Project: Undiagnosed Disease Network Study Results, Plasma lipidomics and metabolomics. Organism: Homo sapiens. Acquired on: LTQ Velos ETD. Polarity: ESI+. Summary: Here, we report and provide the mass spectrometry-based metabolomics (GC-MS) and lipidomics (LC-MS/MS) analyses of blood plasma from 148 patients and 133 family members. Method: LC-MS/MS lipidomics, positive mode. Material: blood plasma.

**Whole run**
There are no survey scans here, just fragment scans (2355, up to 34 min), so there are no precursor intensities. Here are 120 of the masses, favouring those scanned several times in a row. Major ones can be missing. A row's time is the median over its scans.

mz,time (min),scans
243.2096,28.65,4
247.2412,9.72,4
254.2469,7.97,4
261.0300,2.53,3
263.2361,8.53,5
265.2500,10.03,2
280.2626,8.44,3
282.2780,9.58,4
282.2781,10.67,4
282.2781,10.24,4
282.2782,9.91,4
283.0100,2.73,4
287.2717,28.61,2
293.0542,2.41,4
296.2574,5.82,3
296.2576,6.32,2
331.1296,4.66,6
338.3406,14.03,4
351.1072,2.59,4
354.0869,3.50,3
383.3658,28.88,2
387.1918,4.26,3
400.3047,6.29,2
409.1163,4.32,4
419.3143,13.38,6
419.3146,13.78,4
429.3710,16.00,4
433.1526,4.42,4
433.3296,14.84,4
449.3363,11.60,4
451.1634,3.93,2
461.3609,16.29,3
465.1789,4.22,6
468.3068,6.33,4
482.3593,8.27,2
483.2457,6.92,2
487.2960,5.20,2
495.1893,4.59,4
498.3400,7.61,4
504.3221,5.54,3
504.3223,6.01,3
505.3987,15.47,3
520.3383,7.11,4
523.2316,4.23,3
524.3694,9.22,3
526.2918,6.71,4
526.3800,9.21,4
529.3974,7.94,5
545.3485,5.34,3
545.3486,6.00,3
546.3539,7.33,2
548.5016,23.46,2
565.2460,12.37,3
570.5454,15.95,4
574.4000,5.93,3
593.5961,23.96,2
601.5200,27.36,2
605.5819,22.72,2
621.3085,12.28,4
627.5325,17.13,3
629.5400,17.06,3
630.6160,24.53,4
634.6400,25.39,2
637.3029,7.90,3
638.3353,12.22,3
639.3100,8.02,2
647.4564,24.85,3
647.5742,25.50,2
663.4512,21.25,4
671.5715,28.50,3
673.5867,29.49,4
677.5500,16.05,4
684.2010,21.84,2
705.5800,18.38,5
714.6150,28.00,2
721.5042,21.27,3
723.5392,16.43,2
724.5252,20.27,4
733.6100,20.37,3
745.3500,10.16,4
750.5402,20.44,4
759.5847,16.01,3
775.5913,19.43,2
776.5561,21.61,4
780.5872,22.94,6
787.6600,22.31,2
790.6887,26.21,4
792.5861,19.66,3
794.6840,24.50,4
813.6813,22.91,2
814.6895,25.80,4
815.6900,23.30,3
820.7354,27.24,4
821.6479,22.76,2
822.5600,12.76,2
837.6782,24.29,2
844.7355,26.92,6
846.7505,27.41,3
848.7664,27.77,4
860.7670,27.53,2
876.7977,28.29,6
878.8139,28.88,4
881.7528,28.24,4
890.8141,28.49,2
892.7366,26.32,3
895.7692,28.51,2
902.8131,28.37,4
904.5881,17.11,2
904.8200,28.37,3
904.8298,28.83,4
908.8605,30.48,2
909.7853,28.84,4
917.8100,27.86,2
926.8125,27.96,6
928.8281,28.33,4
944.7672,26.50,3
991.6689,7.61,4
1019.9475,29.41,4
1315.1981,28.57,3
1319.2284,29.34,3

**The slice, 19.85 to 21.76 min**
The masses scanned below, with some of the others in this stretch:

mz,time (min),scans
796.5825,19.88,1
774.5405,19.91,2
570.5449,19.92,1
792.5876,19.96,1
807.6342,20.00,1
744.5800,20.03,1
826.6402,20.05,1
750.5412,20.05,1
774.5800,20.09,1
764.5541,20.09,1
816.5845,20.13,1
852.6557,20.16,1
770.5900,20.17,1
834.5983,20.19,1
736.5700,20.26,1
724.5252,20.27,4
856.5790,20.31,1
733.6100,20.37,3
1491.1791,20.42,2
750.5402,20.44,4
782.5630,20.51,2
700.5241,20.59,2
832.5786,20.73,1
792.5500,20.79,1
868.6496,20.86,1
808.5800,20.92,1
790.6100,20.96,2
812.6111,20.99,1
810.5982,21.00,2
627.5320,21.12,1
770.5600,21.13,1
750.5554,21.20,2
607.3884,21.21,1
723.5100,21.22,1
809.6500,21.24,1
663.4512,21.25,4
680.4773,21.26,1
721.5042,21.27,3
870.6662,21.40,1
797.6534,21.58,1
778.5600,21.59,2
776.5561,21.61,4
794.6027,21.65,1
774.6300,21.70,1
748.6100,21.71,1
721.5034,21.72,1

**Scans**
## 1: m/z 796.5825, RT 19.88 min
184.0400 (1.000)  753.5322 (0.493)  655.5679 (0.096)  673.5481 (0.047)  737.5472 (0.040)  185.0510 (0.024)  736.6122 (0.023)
Ion formula probably C45H83NO8P+. This scan alone may not settle the call.

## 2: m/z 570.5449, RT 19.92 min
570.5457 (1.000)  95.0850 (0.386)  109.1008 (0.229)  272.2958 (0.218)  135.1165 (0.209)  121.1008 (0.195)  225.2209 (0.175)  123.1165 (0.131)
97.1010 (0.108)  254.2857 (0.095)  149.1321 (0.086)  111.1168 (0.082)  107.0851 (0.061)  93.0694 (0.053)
Ion formula probably C35H72NO4+. This scan alone may not settle the call.
Peak formulas, by exact mass: m/z 570.5457 precursor | m/z 225.2209 C15H29O+ | m/z 149.1321 C11H17+ | m/z 135.1165 C10H15+ | m/z 123.1165 C9H15+ | m/z 121.1008 C9H13+ | m/z 111.1168 C8H15+ | m/z 109.1008 C8H13+ | m/z 107.0851 C8H11+ | m/z 97.1010 C7H13+ | m/z 95.0850 C7H11+ | m/z 93.0694 C7H9+

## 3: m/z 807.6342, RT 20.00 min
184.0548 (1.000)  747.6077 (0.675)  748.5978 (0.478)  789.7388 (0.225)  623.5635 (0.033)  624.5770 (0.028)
Ion formula probably C47H88N2O6P+. This scan alone may not settle the call. Some main peaks are unassigned, so the spectrum may be mixed.

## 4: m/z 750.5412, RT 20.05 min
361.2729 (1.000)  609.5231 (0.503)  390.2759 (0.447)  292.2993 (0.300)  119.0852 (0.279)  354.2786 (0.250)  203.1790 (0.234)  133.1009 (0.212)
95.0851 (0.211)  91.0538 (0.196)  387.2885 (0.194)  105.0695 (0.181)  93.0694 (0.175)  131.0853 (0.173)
Ion C43H77NO7P+, likely [M+H]+ of C43H76NO7P; structure open.
Peak formulas, by exact mass: m/z 609.5231 C41H69O3+ | m/z 390.2759 C20H41NO4P+ | m/z 387.2885 C25H39O3+ | m/z 361.2729 C23H37O3+ | m/z 354.2786 C24H36NO+ | m/z 292.2993 C20H38N+ | m/z 203.1790 C15H23+ | m/z 133.1009 C10H13+ | m/z 131.0853 C10H11+ | m/z 119.0852 C9H11+ | m/z 105.0695 C8H9+ | m/z 95.0851 C7H11+ | m/z 93.0694 C7H9+ | m/z 91.0538 C7H7+

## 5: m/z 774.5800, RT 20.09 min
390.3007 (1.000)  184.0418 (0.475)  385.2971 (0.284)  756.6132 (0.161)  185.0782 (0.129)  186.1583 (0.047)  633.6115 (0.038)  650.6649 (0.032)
Ion formula probably C46H81NO6P+. This scan alone may not settle the call.
Peak formulas, by exact mass: m/z 390.3007 C24H40NO3+ | m/z 385.2971 C25H39NO2+•

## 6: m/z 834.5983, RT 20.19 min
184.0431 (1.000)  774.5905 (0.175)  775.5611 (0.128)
Ion formula probably C48H85NO8P+. This scan alone may not settle the call.
Peak formulas, by exact mass: m/z 775.5611 C46H80O7P+ | m/z 774.5905 C47H83O6P+•

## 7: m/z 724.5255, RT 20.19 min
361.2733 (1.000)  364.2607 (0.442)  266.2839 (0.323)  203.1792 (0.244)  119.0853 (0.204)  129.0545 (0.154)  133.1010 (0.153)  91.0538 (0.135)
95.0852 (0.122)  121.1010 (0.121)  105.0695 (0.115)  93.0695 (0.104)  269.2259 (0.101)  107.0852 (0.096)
Composition C41H75NO7P+; not identified further.
Peak formulas, by exact mass: m/z 364.2607 C18H39NO4P+ | m/z 361.2733 C23H37O3+ | m/z 269.2259 C20H29+ | m/z 266.2839 C18H36N+ | m/z 203.1792 C15H23+ | m/z 133.1010 C10H13+ | m/z 129.0545 C6H9O3+ | m/z 121.1010 C9H13+ | m/z 119.0853 C9H11+ | m/z 107.0852 C8H11+ | m/z 105.0695 C8H9+ | m/z 95.0852 C7H11+ | m/z 93.0695 C7H9+ | m/z 91.0538 C7H7+

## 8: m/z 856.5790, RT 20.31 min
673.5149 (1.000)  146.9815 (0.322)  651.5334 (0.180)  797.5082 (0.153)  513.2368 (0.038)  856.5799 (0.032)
A weak lead: PC 40:6, C48H84NO8P, [M+Na]+.
Peak formulas, by exact mass: m/z 856.5799 precursor | m/z 797.5082 C45H75NaO8P+ | m/z 651.5334 C43H71O4+ | m/z 146.9815 C2H5NaO4P+

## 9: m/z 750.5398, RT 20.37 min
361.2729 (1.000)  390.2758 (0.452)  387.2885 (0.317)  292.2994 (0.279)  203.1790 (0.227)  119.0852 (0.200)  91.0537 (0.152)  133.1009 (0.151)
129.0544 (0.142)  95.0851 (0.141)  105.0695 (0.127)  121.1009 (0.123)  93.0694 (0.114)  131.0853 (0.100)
Composition C43H77NO7P+; not identified further.
Peak formulas, by exact mass: m/z 390.2758 C20H41NO4P+ | m/z 387.2885 C25H39O3+ | m/z 361.2729 C23H37O3+ | m/z 292.2994 C20H38N+ | m/z 203.1790 C15H23+ | m/z 133.1009 C10H13+ | m/z 131.0853 C10H11+ | m/z 129.0544 C6H9O3+ | m/z 121.1009 C9H13+ | m/z 119.0852 C9H11+ | m/z 105.0695 C8H9+ | m/z 95.0851 C7H11+ | m/z 93.0694 C7H9+ | m/z 91.0537 C7H7+

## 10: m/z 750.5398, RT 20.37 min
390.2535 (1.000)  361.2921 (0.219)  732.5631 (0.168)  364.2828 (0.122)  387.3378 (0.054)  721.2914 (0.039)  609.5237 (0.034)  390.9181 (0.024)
Ion formula probably C43H77NO7P+.
Peak formulas, by exact mass: m/z 364.2828 C22H38NO3+

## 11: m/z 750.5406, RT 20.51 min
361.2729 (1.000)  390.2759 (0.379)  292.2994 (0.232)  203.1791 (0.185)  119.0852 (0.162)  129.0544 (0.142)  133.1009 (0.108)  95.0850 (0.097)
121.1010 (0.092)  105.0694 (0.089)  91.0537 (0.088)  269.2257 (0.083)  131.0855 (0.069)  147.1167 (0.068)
Composition C43H77NO7P+; not identified further.
Peak formulas, by exact mass: m/z 390.2759 C20H41NO4P+ | m/z 361.2729 C23H37O3+ | m/z 292.2994 C20H38N+ | m/z 269.2257 C20H29+ | m/z 203.1791 C15H23+ | m/z 147.1167 C11H15+ | m/z 133.1009 C10H13+ | m/z 131.0855 C10H11+ | m/z 129.0544 C6H9O3+ | m/z 121.1010 C9H13+ | m/z 119.0852 C9H11+ | m/z 105.0694 C8H9+ | m/z 95.0850 C7H11+ | m/z 91.0537 C7H7+

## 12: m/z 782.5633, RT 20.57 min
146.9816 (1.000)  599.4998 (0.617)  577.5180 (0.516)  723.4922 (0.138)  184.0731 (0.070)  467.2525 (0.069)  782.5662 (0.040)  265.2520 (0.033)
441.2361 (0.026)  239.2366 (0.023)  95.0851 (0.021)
[M+Na]+ of PC 34:1, C42H82NO8P.
Peak formulas, by exact mass: m/z 782.5662 precursor | m/z 723.4922 C39H73NaO8P+ | m/z 577.5180 C37H69O4+ | m/z 467.2525 C23H41NaO6P+ | m/z 146.9816 C2H5NaO4P+

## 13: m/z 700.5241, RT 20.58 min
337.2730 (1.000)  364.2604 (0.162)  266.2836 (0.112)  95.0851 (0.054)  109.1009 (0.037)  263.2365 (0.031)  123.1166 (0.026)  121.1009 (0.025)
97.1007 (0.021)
[M+H]+ of PE O-34:3, C39H74NO7P; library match, given at the level the spectrum supports.
Peak formulas, by exact mass: m/z 364.2604 C18H39NO4P+ | m/z 337.2730 C21H37O3+ | m/z 266.2836 C18H36N+ | m/z 263.2365 C18H31O+ | m/z 123.1166 C9H15+ | m/z 121.1009 C9H13+ | m/z 109.1009 C8H13+ | m/z 97.1007 C7H13+ | m/z 95.0851 C7H11+

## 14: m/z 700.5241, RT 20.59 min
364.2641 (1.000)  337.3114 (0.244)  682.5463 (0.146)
Ion formula probably C39H75NO7P+.

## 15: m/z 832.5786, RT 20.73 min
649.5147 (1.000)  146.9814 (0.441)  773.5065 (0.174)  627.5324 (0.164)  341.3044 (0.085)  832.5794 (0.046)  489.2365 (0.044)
A weak lead: PC 38:4, C46H84NO8P, [M+Na]+.
Peak formulas, by exact mass: m/z 832.5794 precursor | m/z 773.5065 C43H75NaO8P+ | m/z 489.2365 C25H39NaO6P+ | m/z 341.3044 C21H41O3+ | m/z 146.9814 C2H5NaO4P+

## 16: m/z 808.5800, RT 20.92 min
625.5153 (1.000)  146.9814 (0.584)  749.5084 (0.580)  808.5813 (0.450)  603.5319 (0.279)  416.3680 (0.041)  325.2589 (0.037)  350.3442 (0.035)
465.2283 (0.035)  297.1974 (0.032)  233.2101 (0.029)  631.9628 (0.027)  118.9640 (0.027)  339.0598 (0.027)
Ion formula probably C44H84NNaO8P+.
Peak formulas, by exact mass: m/z 808.5813 precursor | m/z 749.5084 C41H75NaO8P+ | m/z 146.9814 C2H5NaO4P+

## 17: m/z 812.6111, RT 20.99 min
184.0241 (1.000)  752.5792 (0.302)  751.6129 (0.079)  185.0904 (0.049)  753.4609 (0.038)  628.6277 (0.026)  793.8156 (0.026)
Ion C46H87NO8P+, likely [M+H]+ of C46H86NO8P; structure open. This scan alone may not settle the call.
Peak formulas, by exact mass: m/z 184.0241 C7H6NO5+

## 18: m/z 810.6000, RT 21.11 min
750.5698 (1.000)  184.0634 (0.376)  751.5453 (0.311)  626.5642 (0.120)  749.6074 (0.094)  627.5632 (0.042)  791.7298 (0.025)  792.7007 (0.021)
Ion formula probably C46H85NO8P+. Some main peaks are unassigned, so the spectrum may be mixed.

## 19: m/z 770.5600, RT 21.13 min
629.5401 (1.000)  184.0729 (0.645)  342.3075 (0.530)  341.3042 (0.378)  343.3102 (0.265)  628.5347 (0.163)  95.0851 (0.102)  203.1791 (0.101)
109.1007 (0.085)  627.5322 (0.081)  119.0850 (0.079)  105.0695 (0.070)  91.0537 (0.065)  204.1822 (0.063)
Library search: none. No confident formula. Mass differences fit C2H8NO4P to 629.5401. By mass alone: 119.0850 C9H11+, 109.1007 C8H13+, 105.0695 C8H9+, 95.0851 C7H11+, 91.0537 C7H7+.

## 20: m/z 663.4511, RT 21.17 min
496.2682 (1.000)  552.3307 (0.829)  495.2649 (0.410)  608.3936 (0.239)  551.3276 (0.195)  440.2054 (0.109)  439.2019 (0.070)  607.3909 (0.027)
Likely Tris(2,4-di-tert-butylphenyl)phosphate, CC(C)(C)c1ccc(OP(=O)(Oc2ccc(C(C)(C)C)cc2C(C)(C)C)Oc2ccc(C(C)(C)C)cc2C(C)(C)C)c(C(C)(C)C)c1 (C42H63O4P, [M+H]+). Some main peaks are unassigned, so the spectrum may be mixed.

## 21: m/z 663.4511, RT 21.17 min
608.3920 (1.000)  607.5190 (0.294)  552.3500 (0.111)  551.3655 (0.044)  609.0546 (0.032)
Composition C42H64O4P+; not identified further. This scan alone may not settle the call. Some main peaks are unassigned, so the spectrum may be mixed.

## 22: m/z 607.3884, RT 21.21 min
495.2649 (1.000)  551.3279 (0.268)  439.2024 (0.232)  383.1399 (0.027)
Ion C38H56O4P+, likely [M+H]+ of C38H55O4P; structure open.
Ranked candidates for C38H55O4P [M+H]+: CC(C)(C)c1ccc(OP(=O)(Oc2ccc(C(C)(C)C)cc2C(C)(C)C)Oc2ccc(C(C)(C)C)cc2C(C)(C)C)cc1 (in silico) (16%) | (2-tert-butylphenyl) bis(2,4-ditert-butylphenyl) phosphate, CC(C)(C)c1ccc(OP(=O)(Oc2ccccc2C(C)(C)C)Oc2ccc(C(C)(C)C)cc2C(C)(C)C)c(C(C)(C)C)c1 (4%) | something else (80%)
Peak formulas, by exact mass: m/z 551.3279 C34H48O4P+ | m/z 495.2649 C30H40O4P+ | m/z 439.2024 C26H32O4P+

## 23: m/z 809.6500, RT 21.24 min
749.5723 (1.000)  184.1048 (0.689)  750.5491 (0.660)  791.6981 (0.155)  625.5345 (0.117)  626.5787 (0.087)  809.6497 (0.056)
Ion formula probably C47H90N2O6P+. This scan alone may not settle the call. Some main peaks are unassigned, so the spectrum may be mixed.

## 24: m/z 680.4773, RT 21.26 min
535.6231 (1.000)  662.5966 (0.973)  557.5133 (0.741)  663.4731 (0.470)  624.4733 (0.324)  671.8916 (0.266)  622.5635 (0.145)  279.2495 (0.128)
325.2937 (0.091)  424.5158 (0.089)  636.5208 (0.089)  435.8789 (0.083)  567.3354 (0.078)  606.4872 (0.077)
Ion formula probably C42H67NO4P+. Another ion of the same compound would help confirm this.

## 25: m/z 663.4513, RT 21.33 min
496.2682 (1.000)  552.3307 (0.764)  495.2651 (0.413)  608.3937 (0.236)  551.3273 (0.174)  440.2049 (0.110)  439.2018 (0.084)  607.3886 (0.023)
Likely Tris(2,4-di-tert-butylphenyl)phosphate, CC(C)(C)c1ccc(OP(=O)(Oc2ccc(C(C)(C)C)cc2C(C)(C)C)Oc2ccc(C(C)(C)C)cc2C(C)(C)C)c(C(C)(C)C)c1 (C42H63O4P, [M+H]+). Some main peaks are unassigned, so the spectrum may be mixed.

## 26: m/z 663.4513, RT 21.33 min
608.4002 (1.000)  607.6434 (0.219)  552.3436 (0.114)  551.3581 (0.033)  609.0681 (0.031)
Composition C42H64O4P+; not identified further. This scan alone may not settle the call.

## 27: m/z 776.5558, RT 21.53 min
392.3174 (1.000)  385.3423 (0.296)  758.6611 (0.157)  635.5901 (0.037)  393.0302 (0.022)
Ion formula probably C45H79NO7P+.

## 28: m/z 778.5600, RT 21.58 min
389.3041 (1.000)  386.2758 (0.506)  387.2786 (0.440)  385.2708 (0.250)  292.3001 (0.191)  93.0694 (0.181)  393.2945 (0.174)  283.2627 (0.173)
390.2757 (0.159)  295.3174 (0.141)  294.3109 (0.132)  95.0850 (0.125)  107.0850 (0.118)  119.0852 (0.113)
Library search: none. No confident formula. By mass alone: 119.0852 C9H11+, 107.0850 C8H11+, 95.0850 C7H11+, 93.0694 C7H9+.

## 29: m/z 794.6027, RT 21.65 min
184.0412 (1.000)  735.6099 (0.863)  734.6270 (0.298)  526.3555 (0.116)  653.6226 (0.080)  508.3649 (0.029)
Ion formula probably C46H85NO7P+.

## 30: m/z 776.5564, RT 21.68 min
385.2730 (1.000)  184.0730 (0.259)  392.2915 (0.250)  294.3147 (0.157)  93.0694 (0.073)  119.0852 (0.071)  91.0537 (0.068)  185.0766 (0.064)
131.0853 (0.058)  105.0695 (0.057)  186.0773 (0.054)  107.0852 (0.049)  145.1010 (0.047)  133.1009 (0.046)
Composition C45H79NO7P+; not identified further.
Peak formulas, by exact mass: m/z 392.2915 C20H43NO4P+ | m/z 385.2730 C25H37O3+ | m/z 294.3147 C20H40N+ | m/z 184.0730 C5H15NO4P+ | m/z 145.1010 C11H13+ | m/z 133.1009 C10H13+ | m/z 131.0853 C10H11+ | m/z 119.0852 C9H11+ | m/z 107.0852 C8H11+ | m/z 105.0695 C8H9+ | m/z 93.0694 C7H9+ | m/z 91.0537 C7H7+

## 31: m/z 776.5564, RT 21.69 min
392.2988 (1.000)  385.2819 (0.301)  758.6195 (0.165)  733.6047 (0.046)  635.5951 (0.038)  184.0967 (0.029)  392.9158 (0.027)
Composition C45H79NO7P+; not identified further.

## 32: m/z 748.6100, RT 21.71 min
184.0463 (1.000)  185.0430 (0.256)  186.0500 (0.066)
Ion formula probably C42H85NO7P+. The selected precursor is its M+2 isotope peak.

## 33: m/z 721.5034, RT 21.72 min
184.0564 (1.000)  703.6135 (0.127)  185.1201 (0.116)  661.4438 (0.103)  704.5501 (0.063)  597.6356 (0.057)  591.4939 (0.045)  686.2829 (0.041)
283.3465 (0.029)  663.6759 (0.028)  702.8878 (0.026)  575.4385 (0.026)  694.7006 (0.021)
Ion formula probably C38H73O12+. This scan alone may not settle the call.

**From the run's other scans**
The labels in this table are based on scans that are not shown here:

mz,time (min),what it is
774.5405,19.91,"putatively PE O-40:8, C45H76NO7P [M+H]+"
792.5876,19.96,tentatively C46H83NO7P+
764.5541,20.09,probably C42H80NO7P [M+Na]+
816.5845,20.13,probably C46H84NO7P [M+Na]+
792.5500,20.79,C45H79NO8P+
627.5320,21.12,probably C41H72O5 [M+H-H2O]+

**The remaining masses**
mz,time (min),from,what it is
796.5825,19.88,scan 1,tentatively C45H83NO8P+
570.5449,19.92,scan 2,tentatively C35H72NO4+
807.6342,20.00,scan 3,tentatively C47H88N2O6P+ (the spectrum may be mixed)
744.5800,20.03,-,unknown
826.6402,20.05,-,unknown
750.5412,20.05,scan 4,probably C43H76NO7P [M+H]+
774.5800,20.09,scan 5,tentatively C46H81NO6P+
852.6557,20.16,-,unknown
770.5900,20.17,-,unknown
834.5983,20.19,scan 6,tentatively C48H85NO8P+
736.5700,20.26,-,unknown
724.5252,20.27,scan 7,C41H75NO7P+
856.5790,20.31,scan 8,"tentatively PC 40:6, C48H84NO8P [M+Na]+"
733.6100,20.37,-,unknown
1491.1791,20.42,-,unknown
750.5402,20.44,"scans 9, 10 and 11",C43H77NO7P+
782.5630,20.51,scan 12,"PC 34:1, C42H82NO8P [M+Na]+"
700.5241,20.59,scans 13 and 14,"putatively PE O-34:3, C39H74NO7P [M+H]+"
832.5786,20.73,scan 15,"tentatively PC 38:4, C46H84NO8P [M+Na]+"
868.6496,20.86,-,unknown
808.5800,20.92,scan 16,tentatively C44H84NNaO8P+
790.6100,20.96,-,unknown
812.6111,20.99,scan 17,probably C46H86NO8P [M+H]+
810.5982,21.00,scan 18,tentatively C46H85NO8P+ (the spectrum may be mixed)
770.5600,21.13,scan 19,unknown
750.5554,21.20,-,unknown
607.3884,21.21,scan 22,probably C38H55O4P [M+H]+
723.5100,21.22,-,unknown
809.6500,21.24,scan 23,tentatively C47H90N2O6P+ (the spectrum may be mixed)
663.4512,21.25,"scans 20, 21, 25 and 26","likely Tris(2,4-di-tert-butylphenyl)phosphate, C42H63O4P [M+H]+ (the spectrum may be mixed), usually a lab contaminant"
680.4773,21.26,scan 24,tentatively C42H67NO4P+
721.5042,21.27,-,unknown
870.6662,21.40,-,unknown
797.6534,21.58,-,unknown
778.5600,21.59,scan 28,unknown
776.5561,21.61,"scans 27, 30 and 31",tentatively C45H79NO7P+
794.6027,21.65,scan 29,tentatively C46H85NO7P+
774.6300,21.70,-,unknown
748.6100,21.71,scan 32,perhaps an isotope peak of C42H85NO7P+
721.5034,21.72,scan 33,tentatively C38H73O12+